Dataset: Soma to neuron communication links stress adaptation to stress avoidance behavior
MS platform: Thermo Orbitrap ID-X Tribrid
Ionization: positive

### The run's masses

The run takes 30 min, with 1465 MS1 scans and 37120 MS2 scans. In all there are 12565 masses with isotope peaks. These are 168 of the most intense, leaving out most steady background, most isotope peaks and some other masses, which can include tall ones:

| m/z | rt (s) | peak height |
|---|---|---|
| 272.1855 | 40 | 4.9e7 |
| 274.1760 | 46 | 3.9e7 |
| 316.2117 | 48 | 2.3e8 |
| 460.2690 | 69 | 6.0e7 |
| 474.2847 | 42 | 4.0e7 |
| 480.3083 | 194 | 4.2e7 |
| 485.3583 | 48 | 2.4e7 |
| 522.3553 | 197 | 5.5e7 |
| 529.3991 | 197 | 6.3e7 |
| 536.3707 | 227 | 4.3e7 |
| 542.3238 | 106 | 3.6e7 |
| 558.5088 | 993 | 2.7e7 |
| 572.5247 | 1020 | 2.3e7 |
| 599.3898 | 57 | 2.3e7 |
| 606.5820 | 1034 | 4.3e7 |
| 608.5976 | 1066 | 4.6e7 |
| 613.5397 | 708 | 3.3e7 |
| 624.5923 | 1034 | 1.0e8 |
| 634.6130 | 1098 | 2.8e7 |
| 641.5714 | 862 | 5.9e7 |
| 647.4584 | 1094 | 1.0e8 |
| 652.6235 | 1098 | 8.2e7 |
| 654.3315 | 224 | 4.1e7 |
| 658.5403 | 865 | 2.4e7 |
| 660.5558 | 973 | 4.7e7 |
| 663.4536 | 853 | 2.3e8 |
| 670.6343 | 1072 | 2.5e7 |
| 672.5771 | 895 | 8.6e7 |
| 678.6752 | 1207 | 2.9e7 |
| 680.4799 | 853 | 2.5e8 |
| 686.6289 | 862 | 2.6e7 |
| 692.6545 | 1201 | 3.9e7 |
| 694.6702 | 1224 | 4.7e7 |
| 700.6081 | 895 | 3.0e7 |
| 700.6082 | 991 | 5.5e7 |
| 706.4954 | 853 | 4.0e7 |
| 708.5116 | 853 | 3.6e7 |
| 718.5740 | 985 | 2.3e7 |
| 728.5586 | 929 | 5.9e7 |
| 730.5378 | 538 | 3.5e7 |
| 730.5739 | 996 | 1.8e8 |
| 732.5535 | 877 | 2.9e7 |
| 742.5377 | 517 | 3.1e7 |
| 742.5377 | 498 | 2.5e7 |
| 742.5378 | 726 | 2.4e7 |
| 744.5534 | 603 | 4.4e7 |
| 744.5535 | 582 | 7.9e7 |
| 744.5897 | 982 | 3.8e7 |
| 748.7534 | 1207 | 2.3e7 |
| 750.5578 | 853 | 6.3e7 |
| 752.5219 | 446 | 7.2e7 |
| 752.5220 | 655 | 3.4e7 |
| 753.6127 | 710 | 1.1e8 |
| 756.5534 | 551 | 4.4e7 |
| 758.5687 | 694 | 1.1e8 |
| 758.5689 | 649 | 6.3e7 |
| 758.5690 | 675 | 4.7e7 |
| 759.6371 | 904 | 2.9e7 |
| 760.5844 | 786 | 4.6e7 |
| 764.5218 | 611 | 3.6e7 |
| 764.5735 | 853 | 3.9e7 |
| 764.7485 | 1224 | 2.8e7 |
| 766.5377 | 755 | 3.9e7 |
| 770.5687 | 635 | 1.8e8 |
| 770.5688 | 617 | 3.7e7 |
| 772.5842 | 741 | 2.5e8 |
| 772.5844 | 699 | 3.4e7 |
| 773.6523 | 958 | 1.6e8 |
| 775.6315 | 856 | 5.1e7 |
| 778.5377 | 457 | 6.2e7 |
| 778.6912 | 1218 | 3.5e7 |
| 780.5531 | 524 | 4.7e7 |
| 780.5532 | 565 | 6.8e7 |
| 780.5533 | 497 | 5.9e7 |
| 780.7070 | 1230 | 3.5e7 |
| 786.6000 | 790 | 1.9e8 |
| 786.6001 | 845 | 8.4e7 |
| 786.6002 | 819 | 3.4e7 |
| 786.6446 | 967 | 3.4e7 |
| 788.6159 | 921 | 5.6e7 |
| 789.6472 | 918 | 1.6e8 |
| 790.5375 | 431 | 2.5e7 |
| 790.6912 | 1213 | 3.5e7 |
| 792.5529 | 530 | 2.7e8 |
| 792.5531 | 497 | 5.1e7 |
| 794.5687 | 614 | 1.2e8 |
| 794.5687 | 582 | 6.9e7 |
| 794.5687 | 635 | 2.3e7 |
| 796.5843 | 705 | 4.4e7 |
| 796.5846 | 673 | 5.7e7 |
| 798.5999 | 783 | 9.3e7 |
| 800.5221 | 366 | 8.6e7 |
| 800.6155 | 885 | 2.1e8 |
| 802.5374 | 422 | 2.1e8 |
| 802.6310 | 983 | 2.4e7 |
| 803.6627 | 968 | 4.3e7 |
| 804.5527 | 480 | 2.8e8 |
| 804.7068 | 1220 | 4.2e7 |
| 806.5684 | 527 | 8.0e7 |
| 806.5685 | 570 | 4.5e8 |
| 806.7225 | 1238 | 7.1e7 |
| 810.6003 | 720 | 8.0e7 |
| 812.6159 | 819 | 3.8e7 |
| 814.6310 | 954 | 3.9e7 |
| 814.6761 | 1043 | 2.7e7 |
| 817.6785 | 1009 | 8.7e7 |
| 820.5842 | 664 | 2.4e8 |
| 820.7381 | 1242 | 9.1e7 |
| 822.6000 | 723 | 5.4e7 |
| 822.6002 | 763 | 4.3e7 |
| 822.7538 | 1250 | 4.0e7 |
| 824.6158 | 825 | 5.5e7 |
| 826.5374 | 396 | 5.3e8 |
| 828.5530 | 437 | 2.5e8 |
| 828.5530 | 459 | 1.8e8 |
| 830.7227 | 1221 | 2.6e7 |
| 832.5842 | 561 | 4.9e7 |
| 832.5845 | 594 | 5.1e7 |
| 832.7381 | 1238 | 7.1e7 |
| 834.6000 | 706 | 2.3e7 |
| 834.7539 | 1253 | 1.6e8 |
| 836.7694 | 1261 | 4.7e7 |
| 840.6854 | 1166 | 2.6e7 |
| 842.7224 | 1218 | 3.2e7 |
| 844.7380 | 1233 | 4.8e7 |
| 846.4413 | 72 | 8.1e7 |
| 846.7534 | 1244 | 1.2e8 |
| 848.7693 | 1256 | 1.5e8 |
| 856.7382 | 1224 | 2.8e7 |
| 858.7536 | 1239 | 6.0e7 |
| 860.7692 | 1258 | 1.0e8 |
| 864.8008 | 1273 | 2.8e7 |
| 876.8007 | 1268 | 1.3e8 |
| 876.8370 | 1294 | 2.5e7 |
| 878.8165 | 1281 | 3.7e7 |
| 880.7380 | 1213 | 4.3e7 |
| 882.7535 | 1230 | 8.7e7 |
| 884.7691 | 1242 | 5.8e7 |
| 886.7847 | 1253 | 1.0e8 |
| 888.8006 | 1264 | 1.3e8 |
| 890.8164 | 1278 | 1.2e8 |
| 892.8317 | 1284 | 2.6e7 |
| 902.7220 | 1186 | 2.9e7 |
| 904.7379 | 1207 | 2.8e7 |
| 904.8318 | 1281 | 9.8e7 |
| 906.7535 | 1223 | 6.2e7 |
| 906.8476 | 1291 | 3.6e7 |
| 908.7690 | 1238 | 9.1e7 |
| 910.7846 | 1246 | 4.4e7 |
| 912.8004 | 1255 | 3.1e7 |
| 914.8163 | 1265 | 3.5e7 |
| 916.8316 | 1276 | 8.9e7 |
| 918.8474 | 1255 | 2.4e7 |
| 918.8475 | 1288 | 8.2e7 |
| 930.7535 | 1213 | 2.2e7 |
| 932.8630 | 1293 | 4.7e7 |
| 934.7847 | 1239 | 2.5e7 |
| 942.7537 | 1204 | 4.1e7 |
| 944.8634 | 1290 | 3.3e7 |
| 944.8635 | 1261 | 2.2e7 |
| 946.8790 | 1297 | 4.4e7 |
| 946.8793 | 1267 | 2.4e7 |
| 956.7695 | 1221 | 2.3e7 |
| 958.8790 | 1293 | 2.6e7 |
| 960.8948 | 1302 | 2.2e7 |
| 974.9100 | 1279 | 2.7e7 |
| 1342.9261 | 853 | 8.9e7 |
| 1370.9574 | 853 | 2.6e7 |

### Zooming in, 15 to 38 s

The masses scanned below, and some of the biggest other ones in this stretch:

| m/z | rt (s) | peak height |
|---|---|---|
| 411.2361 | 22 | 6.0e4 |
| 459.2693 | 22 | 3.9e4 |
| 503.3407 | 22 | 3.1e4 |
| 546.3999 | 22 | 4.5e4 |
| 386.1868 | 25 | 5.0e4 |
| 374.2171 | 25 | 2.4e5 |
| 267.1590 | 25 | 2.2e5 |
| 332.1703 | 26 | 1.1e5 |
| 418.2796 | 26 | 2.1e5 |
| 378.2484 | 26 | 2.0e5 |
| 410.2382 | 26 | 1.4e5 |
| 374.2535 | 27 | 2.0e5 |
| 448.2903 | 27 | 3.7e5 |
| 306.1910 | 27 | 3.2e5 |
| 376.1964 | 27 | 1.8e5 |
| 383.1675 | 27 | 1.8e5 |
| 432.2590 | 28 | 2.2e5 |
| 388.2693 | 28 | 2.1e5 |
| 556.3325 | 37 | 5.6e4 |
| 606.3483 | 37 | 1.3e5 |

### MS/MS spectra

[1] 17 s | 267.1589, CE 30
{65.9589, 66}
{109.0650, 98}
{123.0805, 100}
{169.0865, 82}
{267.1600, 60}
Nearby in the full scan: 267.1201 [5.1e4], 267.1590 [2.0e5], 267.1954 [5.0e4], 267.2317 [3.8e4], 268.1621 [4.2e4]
Ion formula C15H23O4+; adduct and structure open. Confidence 0.97.
Ranked candidates for C15H22O4 [M+H]+: CCC1C2=C(CC(C)(C)CC2=O)OC1(C)C(=O)OC 15%; COC(=O)C1=CC(C)C2OC3(CCCCC3)OC2C1 9%; Trichodermarin A, CC1=CC23OC4CC(O)C(C)(C4(CO)O2)C3(C)CC1 7%; other 69%
Fragment ions: 267.1600 = C15H23O4+ precursor; 169.0865 = C9H13O3+ (C6H10O lost); 123.0805 = C8H11O+; 109.0650 = C7H9O+

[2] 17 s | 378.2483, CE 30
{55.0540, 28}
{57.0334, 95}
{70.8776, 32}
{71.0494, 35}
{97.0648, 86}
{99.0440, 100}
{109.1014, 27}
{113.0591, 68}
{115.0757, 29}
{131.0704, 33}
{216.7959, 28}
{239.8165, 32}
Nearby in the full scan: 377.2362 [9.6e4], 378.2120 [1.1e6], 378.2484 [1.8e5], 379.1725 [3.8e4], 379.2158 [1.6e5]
Ion formula C18H36NO7+; adduct and structure open. Confidence 0.98.
Fragment ions: 131.0704 = C6H11O3+; 115.0757 = C6H11O2+; 113.0591 = C6H9O2+; 109.1014 = C8H13+; 99.0440 = C5H7O2+; 97.0648 = C6H9O+; 71.0494 = C4H7O+; 57.0334 = C3H5O+; 55.0540 = C4H7+

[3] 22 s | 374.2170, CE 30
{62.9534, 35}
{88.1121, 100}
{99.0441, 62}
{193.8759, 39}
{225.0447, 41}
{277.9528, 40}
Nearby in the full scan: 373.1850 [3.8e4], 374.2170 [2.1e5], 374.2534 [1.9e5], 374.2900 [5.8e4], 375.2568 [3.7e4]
Best ion formula, uncertain: C18H32NO7+. This scan alone may not settle the call. Confidence 0.73. The spectrum may be mixed.
Fragment ions: 99.0441 = C5H7O2+; 88.1121 = C5H14N+

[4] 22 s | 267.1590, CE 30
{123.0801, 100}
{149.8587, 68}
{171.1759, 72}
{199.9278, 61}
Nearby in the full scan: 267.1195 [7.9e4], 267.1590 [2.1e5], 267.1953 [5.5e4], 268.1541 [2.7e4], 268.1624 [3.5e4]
Ion formula C15H23O4+; adduct and structure open.

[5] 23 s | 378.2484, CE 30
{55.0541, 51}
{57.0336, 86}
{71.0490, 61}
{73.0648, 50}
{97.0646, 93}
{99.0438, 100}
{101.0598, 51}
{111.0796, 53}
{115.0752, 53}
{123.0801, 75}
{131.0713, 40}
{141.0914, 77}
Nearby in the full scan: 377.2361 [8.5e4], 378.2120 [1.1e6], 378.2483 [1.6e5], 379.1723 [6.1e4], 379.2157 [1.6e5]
C18H36NO7+; most likely C18H32O7 as [M+NH4]+. No structure assigned. Confidence 0.71. The spectrum may be mixed.
Fragment ions: 141.0914 = C8H13O2+; 123.0801 = C8H11O+; 115.0752 = C6H11O2+; 111.0796 = C7H11O+; 101.0598 = C5H9O2+; 99.0438 = C5H7O2+; 97.0646 = C6H9O+; 73.0648 = C4H9O+; 71.0490 = C4H7O+; 57.0336 = C3H5O+; 55.0541 = C4H7+

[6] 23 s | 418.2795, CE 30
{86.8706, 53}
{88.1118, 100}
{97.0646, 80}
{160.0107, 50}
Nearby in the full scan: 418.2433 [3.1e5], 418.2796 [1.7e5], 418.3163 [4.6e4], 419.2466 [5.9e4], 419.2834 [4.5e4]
Best ion formula, uncertain: C21H40NO7+. This scan alone may not settle the call. Confidence 0.89. The spectrum may be mixed.
Fragment ions: 97.0646 = C6H9O+; 88.1118 = C5H14N+

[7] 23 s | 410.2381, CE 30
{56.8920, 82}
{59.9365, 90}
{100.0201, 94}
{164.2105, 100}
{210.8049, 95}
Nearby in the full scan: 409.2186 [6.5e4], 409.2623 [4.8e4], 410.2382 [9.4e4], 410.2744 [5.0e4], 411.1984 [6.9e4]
Best ion formula, uncertain: C18H36NO9+. This ion alone may not settle the call. Much of the strong signal is not assigned to this ion.

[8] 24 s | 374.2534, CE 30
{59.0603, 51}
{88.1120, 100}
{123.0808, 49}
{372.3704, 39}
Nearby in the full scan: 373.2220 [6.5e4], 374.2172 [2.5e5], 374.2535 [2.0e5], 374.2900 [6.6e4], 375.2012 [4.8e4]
Best ion formula, uncertain: C19H36NO6+. This scan alone may not settle the call. Confidence 0.87. The spectrum may be mixed.
Fragment ions: 123.0808 = C8H11O+; 88.1120 = C5H14N+

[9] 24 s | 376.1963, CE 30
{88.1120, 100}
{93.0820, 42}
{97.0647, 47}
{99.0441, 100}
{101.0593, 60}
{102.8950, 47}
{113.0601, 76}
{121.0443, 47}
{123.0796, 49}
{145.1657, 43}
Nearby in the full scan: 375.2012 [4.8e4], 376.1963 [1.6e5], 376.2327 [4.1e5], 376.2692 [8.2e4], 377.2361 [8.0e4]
Best ion formula, uncertain: C17H30NO8+. Confidence 0.85. The spectrum may be mixed.
Fragment ions: 123.0796 = C8H11O+; 113.0601 = C6H9O2+; 101.0593 = C5H9O2+; 99.0441 = C5H7O2+; 97.0647 = C6H9O+

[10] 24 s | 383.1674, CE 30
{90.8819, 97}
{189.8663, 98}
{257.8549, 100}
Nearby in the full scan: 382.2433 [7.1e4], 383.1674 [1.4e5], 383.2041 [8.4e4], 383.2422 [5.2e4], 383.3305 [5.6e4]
Best ion formula, uncertain: C17H28NaO8+. This ion alone may not settle the call. The spectrum may be mixed.

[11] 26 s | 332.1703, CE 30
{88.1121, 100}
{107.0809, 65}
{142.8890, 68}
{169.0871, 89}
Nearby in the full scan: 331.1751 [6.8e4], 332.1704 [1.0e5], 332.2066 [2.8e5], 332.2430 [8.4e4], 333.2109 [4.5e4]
Best ion formula, uncertain: C15H26NO7+. This scan alone may not settle the call. The spectrum may be mixed.

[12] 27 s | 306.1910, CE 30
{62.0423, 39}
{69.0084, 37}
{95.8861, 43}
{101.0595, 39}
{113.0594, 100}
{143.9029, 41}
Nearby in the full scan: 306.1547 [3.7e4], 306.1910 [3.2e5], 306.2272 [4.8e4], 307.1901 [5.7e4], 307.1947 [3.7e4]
Ion formula C14H28NO6+; adduct and structure open. This scan alone may not settle the call. Much of the strong signal is not assigned to this ion.

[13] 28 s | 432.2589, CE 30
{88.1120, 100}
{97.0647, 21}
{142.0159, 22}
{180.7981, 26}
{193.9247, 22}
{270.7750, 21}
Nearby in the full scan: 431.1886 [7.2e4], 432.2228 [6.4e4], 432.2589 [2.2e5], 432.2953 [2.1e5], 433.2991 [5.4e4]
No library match. No confident formula. Low-mass fragments fit 97.0647 C6H9O+, 88.1120 C5H14N+. The spectrum may be mixed.

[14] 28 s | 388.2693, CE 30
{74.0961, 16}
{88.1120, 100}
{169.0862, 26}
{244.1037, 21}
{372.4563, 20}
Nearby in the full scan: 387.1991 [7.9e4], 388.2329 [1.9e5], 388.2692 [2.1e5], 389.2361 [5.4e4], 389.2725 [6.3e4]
Best ion formula, uncertain: C20H38NO6+. This scan alone may not settle the call. Confidence 0.88. The spectrum may be mixed.
Fragment ions: 169.0862 = C9H13O3+; 88.1120 = C5H14N+; 74.0961 = C4H12N+

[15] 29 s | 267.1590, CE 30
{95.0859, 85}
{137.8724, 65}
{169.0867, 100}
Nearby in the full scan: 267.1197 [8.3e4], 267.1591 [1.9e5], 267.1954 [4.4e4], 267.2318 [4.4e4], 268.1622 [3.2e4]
Best ion formula, uncertain: C15H23O4+.

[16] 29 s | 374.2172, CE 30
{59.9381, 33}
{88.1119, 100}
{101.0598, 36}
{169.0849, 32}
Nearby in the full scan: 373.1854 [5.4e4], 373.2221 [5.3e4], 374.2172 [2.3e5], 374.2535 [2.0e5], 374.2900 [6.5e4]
Best ion formula, uncertain: C18H32NO7+. This scan alone may not settle the call. Confidence 0.84. The spectrum may be mixed.
Ranked candidates for C18H31NO7 [M+H]+: triethyl 1-acetamidoheptane-1,1,7-tricarboxylate, CCOC(=O)CCCCCCC(NC(C)=O)(C(=O)OCC)C(=O)OCC 13%; other 87%
Fragment ions: 169.0849 = C9H13O3+; 101.0598 = C5H9O2+; 88.1119 = C5H14N+

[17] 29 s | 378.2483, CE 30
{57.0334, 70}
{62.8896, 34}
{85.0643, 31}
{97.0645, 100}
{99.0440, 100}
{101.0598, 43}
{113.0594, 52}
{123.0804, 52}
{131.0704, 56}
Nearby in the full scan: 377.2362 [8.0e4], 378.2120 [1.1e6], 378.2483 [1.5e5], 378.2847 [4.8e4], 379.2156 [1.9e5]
C18H36NO7+; most likely C18H32O7 as [M+NH4]+. No structure assigned. Confidence 0.89. The spectrum may be mixed.
Fragment ions: 131.0704 = C6H11O3+; 123.0804 = C8H11O+; 113.0594 = C6H9O2+; 101.0598 = C5H9O2+; 99.0440 = C5H7O2+; 97.0645 = C6H9O+; 85.0643 = C5H9O+; 57.0334 = C3H5O+

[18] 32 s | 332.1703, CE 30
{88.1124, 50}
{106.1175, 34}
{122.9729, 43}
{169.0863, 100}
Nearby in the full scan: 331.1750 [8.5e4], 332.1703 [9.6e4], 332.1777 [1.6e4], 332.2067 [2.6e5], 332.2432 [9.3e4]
Best ion formula, uncertain: C15H26NO7+. This scan alone may not settle the call. Confidence 0.69. The spectrum may be mixed.
Fragment ions: 169.0863 = C9H13O3+; 88.1124 = C5H14N+

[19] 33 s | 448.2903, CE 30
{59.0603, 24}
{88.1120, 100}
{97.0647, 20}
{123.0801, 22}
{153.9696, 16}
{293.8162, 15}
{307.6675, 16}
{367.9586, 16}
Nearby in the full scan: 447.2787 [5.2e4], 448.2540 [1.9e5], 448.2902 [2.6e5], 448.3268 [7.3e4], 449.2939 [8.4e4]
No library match. No confident formula. Low-mass fragments fit 123.0801 C8H11O+, 97.0647 C6H9O+, 88.1120 C5H14N+, 59.0603 C2H7N2+. The spectrum may be mixed.

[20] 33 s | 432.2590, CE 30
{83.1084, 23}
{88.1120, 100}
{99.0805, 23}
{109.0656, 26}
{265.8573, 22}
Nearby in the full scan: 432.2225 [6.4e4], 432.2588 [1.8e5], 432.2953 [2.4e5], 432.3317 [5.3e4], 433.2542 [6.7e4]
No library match. No confident formula. Low-mass fragments fit 99.0805 C6H11O+, 88.1120 C5H14N+. The spectrum may be mixed.

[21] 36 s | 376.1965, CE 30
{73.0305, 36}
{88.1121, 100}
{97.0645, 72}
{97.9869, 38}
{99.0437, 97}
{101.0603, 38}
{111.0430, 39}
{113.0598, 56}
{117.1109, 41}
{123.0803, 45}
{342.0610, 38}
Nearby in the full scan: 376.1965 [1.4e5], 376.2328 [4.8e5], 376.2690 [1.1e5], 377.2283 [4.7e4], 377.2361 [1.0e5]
Best ion formula, uncertain: C17H30NO8+. Confidence 0.85. The spectrum may be mixed.
Fragment ions: 123.0803 = C8H11O+; 113.0598 = C6H9O2+; 111.0430 = C6H7O2+; 101.0603 = C5H9O2+; 99.0437 = C5H7O2+; 97.0645 = C6H9O+

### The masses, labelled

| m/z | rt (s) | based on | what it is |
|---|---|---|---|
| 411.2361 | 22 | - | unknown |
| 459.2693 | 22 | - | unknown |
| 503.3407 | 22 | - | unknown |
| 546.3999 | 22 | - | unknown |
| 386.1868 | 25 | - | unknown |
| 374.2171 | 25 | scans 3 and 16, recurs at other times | tentatively C18H32NO7+ (the spectrum may be mixed) (perhaps background, or a peak's tail) |
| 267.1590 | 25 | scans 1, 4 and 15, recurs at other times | C15H23O4+ (perhaps background, or a peak's tail) |
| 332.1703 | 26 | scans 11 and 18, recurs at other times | tentatively C15H26NO7+ (the spectrum may be mixed) (perhaps background, or a peak's tail) |
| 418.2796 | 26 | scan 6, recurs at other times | tentatively C21H40NO7+ (the spectrum may be mixed) (perhaps background, or a peak's tail) |
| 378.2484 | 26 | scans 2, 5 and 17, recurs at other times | probably C18H32O7 [M+NH4]+ (the spectrum may be mixed) (perhaps background, or a peak's tail) |
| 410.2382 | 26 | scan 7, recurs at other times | tentatively C18H36NO9+ (the spectrum may be mixed) (perhaps background, or a peak's tail) |
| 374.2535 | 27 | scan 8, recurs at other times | tentatively C19H36NO6+ (the spectrum may be mixed) (perhaps background, or a peak's tail) |
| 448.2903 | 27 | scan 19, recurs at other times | unknown (perhaps background, or a peak's tail) |
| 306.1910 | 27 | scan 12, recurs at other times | probably C14H28NO6+ (the spectrum may be mixed) (perhaps background, or a peak's tail) |
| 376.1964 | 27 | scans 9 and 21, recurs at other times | tentatively C17H30NO8+ (the spectrum may be mixed) (perhaps background, or a peak's tail) |
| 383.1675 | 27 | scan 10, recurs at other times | tentatively C17H28NaO8+ (the spectrum may be mixed) (perhaps background, or a peak's tail) |
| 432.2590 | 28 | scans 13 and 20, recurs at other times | unknown (perhaps background, or a peak's tail) |
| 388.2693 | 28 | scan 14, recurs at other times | tentatively C20H38NO6+ (the spectrum may be mixed) (perhaps background, or a peak's tail) |
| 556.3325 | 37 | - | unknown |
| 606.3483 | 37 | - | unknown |